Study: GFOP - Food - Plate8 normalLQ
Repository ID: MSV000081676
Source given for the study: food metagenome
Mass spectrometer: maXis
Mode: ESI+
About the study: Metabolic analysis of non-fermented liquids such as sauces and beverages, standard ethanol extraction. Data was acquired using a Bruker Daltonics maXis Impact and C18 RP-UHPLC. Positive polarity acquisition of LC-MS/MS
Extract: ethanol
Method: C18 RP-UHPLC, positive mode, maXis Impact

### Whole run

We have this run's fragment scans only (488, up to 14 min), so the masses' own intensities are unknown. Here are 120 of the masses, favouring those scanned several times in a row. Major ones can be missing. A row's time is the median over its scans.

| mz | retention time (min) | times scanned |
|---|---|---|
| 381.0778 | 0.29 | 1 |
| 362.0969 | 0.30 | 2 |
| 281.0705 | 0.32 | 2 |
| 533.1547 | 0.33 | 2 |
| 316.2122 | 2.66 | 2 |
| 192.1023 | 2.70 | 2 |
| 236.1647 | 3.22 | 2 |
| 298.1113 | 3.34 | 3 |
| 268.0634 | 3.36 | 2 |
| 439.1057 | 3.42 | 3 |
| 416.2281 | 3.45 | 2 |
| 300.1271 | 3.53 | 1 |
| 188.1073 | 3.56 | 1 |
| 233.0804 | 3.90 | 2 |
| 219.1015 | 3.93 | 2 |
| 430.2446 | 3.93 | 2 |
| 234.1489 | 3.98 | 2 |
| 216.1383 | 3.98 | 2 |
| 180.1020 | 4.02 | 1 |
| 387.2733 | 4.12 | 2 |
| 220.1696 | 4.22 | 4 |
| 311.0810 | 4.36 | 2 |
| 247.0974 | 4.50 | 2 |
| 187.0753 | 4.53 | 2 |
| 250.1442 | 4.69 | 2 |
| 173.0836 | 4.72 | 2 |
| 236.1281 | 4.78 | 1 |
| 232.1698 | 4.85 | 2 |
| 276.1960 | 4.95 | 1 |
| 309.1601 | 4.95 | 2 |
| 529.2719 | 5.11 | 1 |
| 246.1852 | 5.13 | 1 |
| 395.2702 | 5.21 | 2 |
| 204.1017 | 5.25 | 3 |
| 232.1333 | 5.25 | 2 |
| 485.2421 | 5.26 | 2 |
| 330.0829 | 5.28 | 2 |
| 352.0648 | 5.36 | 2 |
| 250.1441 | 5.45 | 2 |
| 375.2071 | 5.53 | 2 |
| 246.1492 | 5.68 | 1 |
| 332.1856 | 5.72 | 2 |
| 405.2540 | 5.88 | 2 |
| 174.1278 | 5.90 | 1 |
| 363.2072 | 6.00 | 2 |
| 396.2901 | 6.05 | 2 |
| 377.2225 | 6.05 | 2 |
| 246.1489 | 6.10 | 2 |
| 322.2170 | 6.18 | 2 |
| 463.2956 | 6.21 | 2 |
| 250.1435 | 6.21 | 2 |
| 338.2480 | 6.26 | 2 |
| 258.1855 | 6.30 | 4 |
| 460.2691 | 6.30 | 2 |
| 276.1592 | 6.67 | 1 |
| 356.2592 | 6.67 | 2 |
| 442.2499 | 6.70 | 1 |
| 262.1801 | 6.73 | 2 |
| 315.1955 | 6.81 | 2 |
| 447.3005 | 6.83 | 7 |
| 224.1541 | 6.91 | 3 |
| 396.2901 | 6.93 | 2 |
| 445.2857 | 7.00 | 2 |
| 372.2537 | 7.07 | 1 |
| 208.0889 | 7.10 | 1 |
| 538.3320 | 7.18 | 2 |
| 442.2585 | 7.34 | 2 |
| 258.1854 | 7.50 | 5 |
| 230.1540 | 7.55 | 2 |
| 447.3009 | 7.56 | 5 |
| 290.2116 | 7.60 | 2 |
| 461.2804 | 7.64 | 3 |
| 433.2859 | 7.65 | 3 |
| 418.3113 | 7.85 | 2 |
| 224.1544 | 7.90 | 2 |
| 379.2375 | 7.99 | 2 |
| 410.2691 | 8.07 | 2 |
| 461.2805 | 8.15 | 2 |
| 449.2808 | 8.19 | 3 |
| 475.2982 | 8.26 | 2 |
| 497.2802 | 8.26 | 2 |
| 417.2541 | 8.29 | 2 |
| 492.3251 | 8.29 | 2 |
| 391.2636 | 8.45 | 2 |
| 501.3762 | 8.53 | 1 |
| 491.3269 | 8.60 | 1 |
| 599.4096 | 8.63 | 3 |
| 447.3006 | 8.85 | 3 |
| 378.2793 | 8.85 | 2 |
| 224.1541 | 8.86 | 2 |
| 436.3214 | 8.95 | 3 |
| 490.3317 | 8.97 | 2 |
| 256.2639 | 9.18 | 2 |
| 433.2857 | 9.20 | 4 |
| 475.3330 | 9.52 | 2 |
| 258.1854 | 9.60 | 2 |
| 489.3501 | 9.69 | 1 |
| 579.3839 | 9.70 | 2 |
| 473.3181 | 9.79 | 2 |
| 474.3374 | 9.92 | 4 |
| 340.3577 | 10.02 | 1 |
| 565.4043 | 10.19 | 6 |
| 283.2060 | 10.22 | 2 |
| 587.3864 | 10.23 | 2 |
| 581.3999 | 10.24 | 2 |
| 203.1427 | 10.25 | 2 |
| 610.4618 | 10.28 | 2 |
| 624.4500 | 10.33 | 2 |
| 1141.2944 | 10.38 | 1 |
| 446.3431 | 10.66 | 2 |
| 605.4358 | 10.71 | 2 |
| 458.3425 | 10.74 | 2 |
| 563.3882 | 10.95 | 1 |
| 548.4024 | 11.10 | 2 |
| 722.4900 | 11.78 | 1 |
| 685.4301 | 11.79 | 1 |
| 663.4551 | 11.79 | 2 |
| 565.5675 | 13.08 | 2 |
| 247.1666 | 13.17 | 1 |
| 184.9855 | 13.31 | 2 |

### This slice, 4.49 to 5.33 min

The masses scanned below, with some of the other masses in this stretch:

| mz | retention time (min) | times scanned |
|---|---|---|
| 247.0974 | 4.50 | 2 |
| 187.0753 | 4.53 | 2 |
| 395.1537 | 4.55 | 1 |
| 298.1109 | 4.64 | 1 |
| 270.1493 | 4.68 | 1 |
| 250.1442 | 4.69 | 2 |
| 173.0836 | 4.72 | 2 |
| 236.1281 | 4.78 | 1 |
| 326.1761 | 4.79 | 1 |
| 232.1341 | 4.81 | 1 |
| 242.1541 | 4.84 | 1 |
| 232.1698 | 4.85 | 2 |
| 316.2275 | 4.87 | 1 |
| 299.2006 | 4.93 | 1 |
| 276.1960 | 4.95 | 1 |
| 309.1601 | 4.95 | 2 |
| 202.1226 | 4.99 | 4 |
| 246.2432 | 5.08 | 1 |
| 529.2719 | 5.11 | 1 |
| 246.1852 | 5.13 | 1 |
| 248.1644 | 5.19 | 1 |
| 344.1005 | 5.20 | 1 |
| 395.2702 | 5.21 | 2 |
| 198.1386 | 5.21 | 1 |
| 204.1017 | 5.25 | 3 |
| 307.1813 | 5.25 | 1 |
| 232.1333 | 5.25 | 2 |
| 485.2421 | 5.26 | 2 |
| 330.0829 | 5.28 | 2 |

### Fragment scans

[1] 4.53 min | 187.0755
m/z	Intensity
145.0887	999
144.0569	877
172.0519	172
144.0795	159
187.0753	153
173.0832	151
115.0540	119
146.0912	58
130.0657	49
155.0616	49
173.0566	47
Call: Best ion formula, uncertain: C12H11O2+. The call may need more than this one scan.

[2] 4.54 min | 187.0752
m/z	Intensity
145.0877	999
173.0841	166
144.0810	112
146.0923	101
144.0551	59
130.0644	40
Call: Small ions: 144.0551 C8H6N3+. No formula scored well. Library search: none.

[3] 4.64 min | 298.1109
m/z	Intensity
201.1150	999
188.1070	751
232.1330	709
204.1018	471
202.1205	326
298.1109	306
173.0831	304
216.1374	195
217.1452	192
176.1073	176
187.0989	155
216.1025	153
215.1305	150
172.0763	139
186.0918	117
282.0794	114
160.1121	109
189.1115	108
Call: Best ion formula, uncertain: C14H20NO4S+. Confidence 0.69.
Assigned peaks:
  160.1121: C11H14N+
  172.0763: C11H10NO+
  173.0831: C11H11NO+•
  176.1073: C11H14NO+
  186.0918: C12H12NO+
  187.0989: C12H13NO+•
  188.1070: C12H14NO+
  201.1150: C13H15NO+•
  204.1018: C12H14NO2+ (loss of C2H6O2S)
  215.1305: C14H17NO+•
  216.1025: C13H14NO2+
  216.1374: C14H18NO+ (loss of H2O3S)
  217.1452: C14H19NO+•
  232.1330: C14H18NO2+ (loss of H2O2S)
  282.0794: C13H16NO4S+ (loss of CH4)
  298.1109: precursor

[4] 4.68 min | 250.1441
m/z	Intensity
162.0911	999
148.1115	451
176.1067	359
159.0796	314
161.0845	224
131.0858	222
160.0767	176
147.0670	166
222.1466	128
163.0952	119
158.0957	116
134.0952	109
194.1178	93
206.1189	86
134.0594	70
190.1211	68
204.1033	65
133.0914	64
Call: Losses from the precursor: C3H9NO2 to 159.0796. Formula candidates: C14H20NO3+, score 0.91. Top candidate: [M+H]+ of C14H19NO3. Assuming C14H20NO3+: peaks explained: 194.1178 C11H16NO2+, 176.1067 C11H14NO+, 162.0911 C10H12NO+, 159.0796 C11H11O+, 158.0957 C11H12N+, 148.1115 C10H14N+, 134.0594 C8H8NO+, 131.0858 C10H11+. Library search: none.

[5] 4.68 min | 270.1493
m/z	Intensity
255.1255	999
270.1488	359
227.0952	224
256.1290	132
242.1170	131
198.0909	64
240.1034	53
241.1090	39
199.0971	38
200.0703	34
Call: Ion C17H20NO2+, likely [M+H]+ of C17H19NO2; structure open. Confidence 0.85.
Assigned peaks:
  198.0909: C13H12NO+ (loss of C4H8O)
  242.1170: C15H16NO2+ (loss of C2H4)
  255.1255: C16H17NO2+•
  270.1488: precursor

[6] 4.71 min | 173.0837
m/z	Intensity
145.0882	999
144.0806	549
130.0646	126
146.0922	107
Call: Losses from the precursor: CO to 145.0882. Small ions: 144.0806 C10H10N+, 130.0646 C9H8N+. No formula scored well. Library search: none.

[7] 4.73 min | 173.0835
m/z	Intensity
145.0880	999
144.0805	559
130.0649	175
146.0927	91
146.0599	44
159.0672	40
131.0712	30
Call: Losses from the precursor: CO to 145.0880. Small ions: 144.0805 C10H10N+, 130.0649 C9H8N+. Commonly read as 130.0649 (indole methylene), though other structures fit. No formula scored well. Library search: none.

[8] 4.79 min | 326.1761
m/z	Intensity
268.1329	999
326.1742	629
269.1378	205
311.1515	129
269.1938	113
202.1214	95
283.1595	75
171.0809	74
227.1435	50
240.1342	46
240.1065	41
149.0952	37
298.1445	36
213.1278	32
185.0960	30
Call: Best ion formula, uncertain: C20H24NO3+. Confidence 0.51.
Assigned peaks:
  171.0809: C12H11O+
  227.1435: C16H19O+ (loss of C4H5NO2)
  268.1329: C17H18NO2+ (loss of C3H6O)
  311.1515: C19H21NO3+•
  326.1742: precursor

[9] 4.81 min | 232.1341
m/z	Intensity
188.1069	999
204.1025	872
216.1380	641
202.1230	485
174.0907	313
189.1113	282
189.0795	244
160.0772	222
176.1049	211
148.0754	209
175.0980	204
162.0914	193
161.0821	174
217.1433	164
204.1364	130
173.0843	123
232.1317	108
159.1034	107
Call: Best ion formula, uncertain: C14H18NO2+. The call may need more than this one scan. Confidence 0.57.
Assigned peaks:
  148.0754: C9H10NO+ (loss of C5H8O)
  159.1034: C11H13N+•
  162.0914: C10H12NO+ (loss of C4H6O)
  173.0843: C11H11NO+•
  174.0907: C11H12NO+ (loss of C3H6O)
  188.1069: C12H14NO+ (loss of C2H4O)
  202.1230: C13H16NO+ (loss of CH2O)
  204.1025: C12H14NO2+ (loss of C2H4)
  232.1317: precursor

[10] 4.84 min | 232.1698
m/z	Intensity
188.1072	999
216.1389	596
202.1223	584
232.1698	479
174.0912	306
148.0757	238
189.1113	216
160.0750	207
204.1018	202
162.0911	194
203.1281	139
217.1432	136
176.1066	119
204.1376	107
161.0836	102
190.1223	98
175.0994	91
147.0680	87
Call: Ion C15H22NO+, likely [M+H]+ of C15H21NO; structure open. Confidence 0.83.
Ranked candidates for C15H21NO [M+H]+:
  6-ethoxy-1,2,2,4-tetramethylquinoline, CCOc1ccc2c(c1)C(C)=CC(C)(C)N2C 0.11
  something else 0.89
Assigned peaks:
  148.0757: C9H10NO+ (loss of C6H12)
  160.0750: C10H10NO+ (loss of C5H12)
  161.0836: C10H11NO+•
  162.0911: C10H12NO+ (loss of C5H10)
  174.0912: C11H12NO+ (loss of C4H10)
  176.1066: C11H14NO+ (loss of C4H8)
  188.1072: C12H14NO+ (loss of C3H8)
  190.1223: C12H16NO+ (loss of C3H6)
  202.1223: C13H16NO+ (loss of C2H6)
  204.1376: C13H18NO+ (loss of C2H4)
  216.1389: C14H18NO+ (loss of CH4)
  232.1698: precursor

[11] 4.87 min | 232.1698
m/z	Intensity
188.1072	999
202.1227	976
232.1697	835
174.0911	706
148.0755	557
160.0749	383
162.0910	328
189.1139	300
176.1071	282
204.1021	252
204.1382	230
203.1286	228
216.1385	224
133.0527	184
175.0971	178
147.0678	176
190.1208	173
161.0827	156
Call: Ion C15H22NO+, likely [M+H]+ of C15H21NO; structure open. Confidence 0.83.
Ranked candidates for C15H21NO [M+H]+:
  6-ethoxy-1,2,2,4-tetramethylquinoline, CCOc1ccc2c(c1)C(C)=CC(C)(C)N2C 0.11
  something else 0.89
Assigned peaks:
  133.0527: C8H7NO+•
  147.0678: C9H9NO+•
  148.0755: C9H10NO+ (loss of C6H12)
  160.0749: C10H10NO+ (loss of C5H12)
  161.0827: C10H11NO+•
  162.0910: C10H12NO+ (loss of C5H10)
  174.0911: C11H12NO+ (loss of C4H10)
  176.1071: C11H14NO+ (loss of C4H8)
  188.1072: C12H14NO+ (loss of C3H8)
  189.1139: C12H15NO+•
  202.1227: C13H16NO+ (loss of C2H6)
  204.1382: C13H18NO+ (loss of C2H4)
  216.1385: C14H18NO+ (loss of CH4)
  232.1697: precursor

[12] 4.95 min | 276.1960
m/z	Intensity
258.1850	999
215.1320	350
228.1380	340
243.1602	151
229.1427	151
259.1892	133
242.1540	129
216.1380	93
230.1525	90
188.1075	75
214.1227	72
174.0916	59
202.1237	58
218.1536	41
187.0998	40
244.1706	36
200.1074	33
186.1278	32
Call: Ion C17H26NO2+, likely [M+H]+ of C17H25NO2; structure open. Confidence 0.87.
Assigned peaks:
  174.0916: C11H12NO+
  188.1075: C12H14NO+ (loss of C5H12O)
  214.1227: C14H16NO+
  218.1536: C14H20NO+ (loss of C3H6O)
  228.1380: C15H18NO+
  242.1540: C16H20NO+
  258.1850: C17H24NO+ (loss of H2O)

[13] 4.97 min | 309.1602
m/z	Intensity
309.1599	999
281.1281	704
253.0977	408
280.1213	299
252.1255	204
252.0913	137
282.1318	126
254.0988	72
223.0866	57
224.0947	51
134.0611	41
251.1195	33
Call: Ion C19H21N2O2+, likely [M+H]+ of C19H20N2O2; structure open. Confidence 0.94.
Assigned peaks:
  223.0866: C14H11N2O+ (loss of C5H10O)
  252.1255: C16H16N2O+•
  253.0977: C15H13N2O2+ (loss of C4H8)
  280.1213: C17H16N2O2+•
  281.1281: C17H17N2O2+ (loss of C2H4)
  309.1599: precursor

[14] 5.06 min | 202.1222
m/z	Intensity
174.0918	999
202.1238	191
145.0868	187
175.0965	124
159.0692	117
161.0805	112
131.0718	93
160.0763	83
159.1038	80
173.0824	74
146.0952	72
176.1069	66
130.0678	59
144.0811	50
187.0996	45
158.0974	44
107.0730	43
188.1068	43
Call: Best ion formula, uncertain: C13H16NO+. The call may need more than this one scan. Confidence 0.63.
Ranked candidates for C13H15NO [M+H]+:
  6-ethoxy-2,4-dimethylquinoline, CCOc1ccc2nc(C)cc(C)c2c1 0.35
  something else 0.65
Assigned peaks:
  144.0811: C10H10N+ (loss of C3H6O)
  158.0974: C11H12N+ (loss of C2H4O)
  160.0763: C10H10NO+ (loss of C3H6)
  174.0918: C11H12NO+ (loss of C2H4)
  176.1069: C11H14NO+ (loss of C2H2)
  188.1068: C12H14NO+ (loss of CH2)
  202.1238: precursor

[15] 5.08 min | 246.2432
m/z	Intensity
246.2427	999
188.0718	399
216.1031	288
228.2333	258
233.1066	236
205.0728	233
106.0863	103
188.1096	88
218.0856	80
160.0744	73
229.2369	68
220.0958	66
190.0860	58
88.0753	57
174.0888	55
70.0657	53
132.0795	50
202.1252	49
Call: Composition C14H32NO2+; not identified further.

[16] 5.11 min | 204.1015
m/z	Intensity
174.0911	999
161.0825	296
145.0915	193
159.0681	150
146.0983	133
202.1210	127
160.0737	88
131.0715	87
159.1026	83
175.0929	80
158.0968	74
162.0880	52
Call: Composition C12H14NO2+; not identified further. A better scan would help confirm this. Confidence 0.93.
Assigned peaks:
  158.0968: C11H12N+ (loss of CH2O2)
  159.0681: C10H9NO+•
  174.0911: C11H12NO+ (loss of CH2O)

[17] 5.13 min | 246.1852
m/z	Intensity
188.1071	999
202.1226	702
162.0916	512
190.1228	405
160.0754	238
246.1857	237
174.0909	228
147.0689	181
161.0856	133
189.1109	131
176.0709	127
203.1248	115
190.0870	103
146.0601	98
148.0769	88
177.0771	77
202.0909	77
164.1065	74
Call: Ion C16H24NO+, likely [M+H]+ of C16H23NO; structure open. Confidence 0.84.
Ranked candidates for C16H23NO [M+H]+:
  CC1(C)CCN2CCC(C)(C)c3c(O)ccc1c32 0.35
  something else 0.65
Assigned peaks:
  146.0601: C9H8NO+
  160.0754: C10H10NO+ (loss of C6H14)
  162.0916: C10H12NO+ (loss of C6H12)
  164.1065: C10H14NO+ (loss of C6H10)
  174.0909: C11H12NO+ (loss of C5H12)
  188.1071: C12H14NO+ (loss of C4H10)
  190.1228: C12H16NO+ (loss of C4H8)
  202.1226: C13H16NO+ (loss of C3H8)
  246.1857: precursor

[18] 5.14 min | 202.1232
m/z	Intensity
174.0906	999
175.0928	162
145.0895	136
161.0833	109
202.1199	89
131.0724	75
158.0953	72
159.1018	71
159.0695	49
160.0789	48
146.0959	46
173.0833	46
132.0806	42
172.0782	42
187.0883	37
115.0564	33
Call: Best ion formula, uncertain: C13H16NO+. The call may need more than this one scan. Confidence 0.76.
Ranked candidates for C13H15NO [M+H]+:
  6-ethoxy-2,4-dimethylquinoline, CCOc1ccc2nc(C)cc(C)c2c1 0.47
  something else 0.53
Assigned peaks:
  132.0806: C9H10N+ (loss of C4H6O)
  145.0895: C10H11N+•
  146.0959: C10H12N+ (loss of C3H4O)
  161.0833: C10H11NO+•
  174.0906: C11H12NO+ (loss of C2H4)

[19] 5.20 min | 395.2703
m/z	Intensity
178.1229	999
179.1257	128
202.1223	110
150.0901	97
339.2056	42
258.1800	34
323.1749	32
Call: Ion C25H35N2O2+, likely [M+H]+ of C25H34N2O2; structure open. Confidence 0.72.
Assigned peaks:
  178.1229: C11H16NO+
  202.1223: C13H16NO+
  339.2056: C21H27N2O2+ (loss of C4H8)

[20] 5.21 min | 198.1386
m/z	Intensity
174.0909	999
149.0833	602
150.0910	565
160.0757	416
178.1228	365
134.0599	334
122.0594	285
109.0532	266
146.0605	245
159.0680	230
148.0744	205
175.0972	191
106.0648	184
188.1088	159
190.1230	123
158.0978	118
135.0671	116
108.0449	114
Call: No formula scored well. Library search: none.

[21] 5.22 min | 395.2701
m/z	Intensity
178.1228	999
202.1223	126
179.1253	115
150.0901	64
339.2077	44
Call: Ion C25H35N2O2+, likely [M+H]+ of C25H34N2O2; structure open. Confidence 0.72.
Assigned peaks:
  178.1228: C11H16NO+
  202.1223: C13H16NO+
  339.2077: C21H27N2O2+ (loss of C4H8)

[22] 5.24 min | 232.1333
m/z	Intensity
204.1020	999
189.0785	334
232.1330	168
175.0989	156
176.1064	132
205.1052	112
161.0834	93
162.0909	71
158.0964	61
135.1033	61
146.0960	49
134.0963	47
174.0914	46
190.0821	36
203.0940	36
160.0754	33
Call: Ion C14H18NO2+, likely [M+H]+ of C14H17NO2; structure open. Confidence 0.71.
Ranked candidates for C14H17NO2 [M+H]+:
  6-ethoxy-2,2,4-trimethylquinolin-8-one, CCOC1=CC(=O)C2=NC(C)(C)C=C(C)C2=C1 0.17
  something else 0.83
Assigned peaks:
  134.0963: C9H12N+ (loss of C5H6O2)
  146.0960: C10H12N+ (loss of C4H6O2)
  158.0964: C11H12N+ (loss of C3H6O2)
  162.0909: C10H12NO+ (loss of C4H6O)
  174.0914: C11H12NO+ (loss of C3H6O)
  175.0989: C11H13NO+•
  176.1064: C11H14NO+ (loss of C3H4O)
  189.0785: C11H11NO2+•
  204.1020: C12H14NO2+ (loss of C2H4)
  232.1330: precursor

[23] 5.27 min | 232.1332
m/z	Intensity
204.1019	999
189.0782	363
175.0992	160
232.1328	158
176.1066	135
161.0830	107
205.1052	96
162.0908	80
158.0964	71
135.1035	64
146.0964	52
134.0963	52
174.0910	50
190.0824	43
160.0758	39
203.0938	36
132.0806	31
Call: Ion C14H18NO2+, likely [M+H]+ of C14H17NO2; structure open. Confidence 0.71.
Ranked candidates for C14H17NO2 [M+H]+:
  6-ethoxy-2,2,4-trimethylquinolin-8-one, CCOC1=CC(=O)C2=NC(C)(C)C=C(C)C2=C1 0.17
  something else 0.83
Assigned peaks:
  134.0963: C9H12N+ (loss of C5H6O2)
  146.0964: C10H12N+ (loss of C4H6O2)
  158.0964: C11H12N+ (loss of C3H6O2)
  161.0830: C10H11NO+•
  162.0908: C10H12NO+ (loss of C4H6O)
  174.0910: C11H12NO+ (loss of C3H6O)
  175.0992: C11H13NO+•
  176.1066: C11H14NO+ (loss of C3H4O)
  189.0782: C11H11NO2+•
  204.1019: C12H14NO2+ (loss of C2H4)
  232.1328: precursor

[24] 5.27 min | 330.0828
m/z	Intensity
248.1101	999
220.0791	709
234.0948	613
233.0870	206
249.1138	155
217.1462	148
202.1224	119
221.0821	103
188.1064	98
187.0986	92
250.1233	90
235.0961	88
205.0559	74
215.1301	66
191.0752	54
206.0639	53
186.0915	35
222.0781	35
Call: Formula candidates: C14H20NO4S2+, score 0.25. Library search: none.

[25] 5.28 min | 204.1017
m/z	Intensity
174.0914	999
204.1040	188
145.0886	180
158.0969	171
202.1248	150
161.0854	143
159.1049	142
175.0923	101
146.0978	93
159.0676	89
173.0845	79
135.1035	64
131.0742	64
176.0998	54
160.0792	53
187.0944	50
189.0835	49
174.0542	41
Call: Composition C12H14NO2+; not identified further. Confidence 0.99.
Ranked candidates for C12H13NO2 [M+H]+:
  8-methoxy-1,3,4,5-tetrahydropyrano[4,3-b]indole, COc1ccc2[nH]c3c(c2c1)COCC3 0.12
  6-methoxy-1,3,4,9-tetrahydropyrano[3,4-b]indole, COc1ccc2[nH]c3c(c2c1)CCOC3 0.07
  something else 0.81
Assigned peaks:
  145.0886: C10H11N+•
  158.0969: C11H12N+ (loss of CH2O2)
  159.1049: C11H13N+•
  174.0542: C10H8NO2+ (loss of C2H6)
  174.0914: C11H12NO+ (loss of CH2O)
  204.1040: precursor

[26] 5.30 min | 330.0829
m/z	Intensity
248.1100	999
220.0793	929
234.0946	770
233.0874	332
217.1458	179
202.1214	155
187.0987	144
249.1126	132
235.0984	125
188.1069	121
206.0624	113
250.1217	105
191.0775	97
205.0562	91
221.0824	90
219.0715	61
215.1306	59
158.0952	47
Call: Formula candidates: C14H20NO4S2+, score 0.23. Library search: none.

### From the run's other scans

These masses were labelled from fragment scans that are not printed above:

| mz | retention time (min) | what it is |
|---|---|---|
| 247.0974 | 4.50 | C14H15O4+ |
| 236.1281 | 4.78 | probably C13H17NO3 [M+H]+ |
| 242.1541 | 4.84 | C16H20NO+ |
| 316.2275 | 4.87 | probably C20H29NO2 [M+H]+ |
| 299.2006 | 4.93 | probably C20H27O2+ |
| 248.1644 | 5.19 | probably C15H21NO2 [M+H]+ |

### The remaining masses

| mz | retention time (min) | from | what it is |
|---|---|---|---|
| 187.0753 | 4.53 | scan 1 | tentatively C12H11O2+ |
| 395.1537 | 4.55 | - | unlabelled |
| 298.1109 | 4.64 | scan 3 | tentatively C14H20NO4S+ |
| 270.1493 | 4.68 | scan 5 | probably C17H19NO2 [M+H]+ |
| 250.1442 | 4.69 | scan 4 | unlabelled |
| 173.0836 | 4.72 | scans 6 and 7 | unlabelled |
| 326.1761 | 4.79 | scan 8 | tentatively C20H24NO3+ |
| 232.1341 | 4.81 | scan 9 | tentatively C14H18NO2+ |
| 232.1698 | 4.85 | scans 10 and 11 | probably C15H21NO [M+H]+ |
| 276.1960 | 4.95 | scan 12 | probably C17H25NO2 [M+H]+ |
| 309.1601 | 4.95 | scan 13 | probably C19H20N2O2 [M+H]+ |
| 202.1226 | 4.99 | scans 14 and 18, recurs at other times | tentatively C13H16NO+ (perhaps background, or a peak's tail) |
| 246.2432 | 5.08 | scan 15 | probably C14H32NO2+ |
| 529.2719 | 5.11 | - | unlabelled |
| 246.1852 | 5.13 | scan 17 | probably C16H23NO [M+H]+ |
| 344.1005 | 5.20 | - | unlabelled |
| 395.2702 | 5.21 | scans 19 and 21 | probably C25H34N2O2 [M+H]+ |
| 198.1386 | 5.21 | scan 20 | unlabelled |
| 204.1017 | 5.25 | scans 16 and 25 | probably C12H14NO2+ |
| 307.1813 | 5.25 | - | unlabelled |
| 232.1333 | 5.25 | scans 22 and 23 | probably C14H17NO2 [M+H]+ |
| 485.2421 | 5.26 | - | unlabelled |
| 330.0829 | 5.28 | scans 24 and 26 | unlabelled |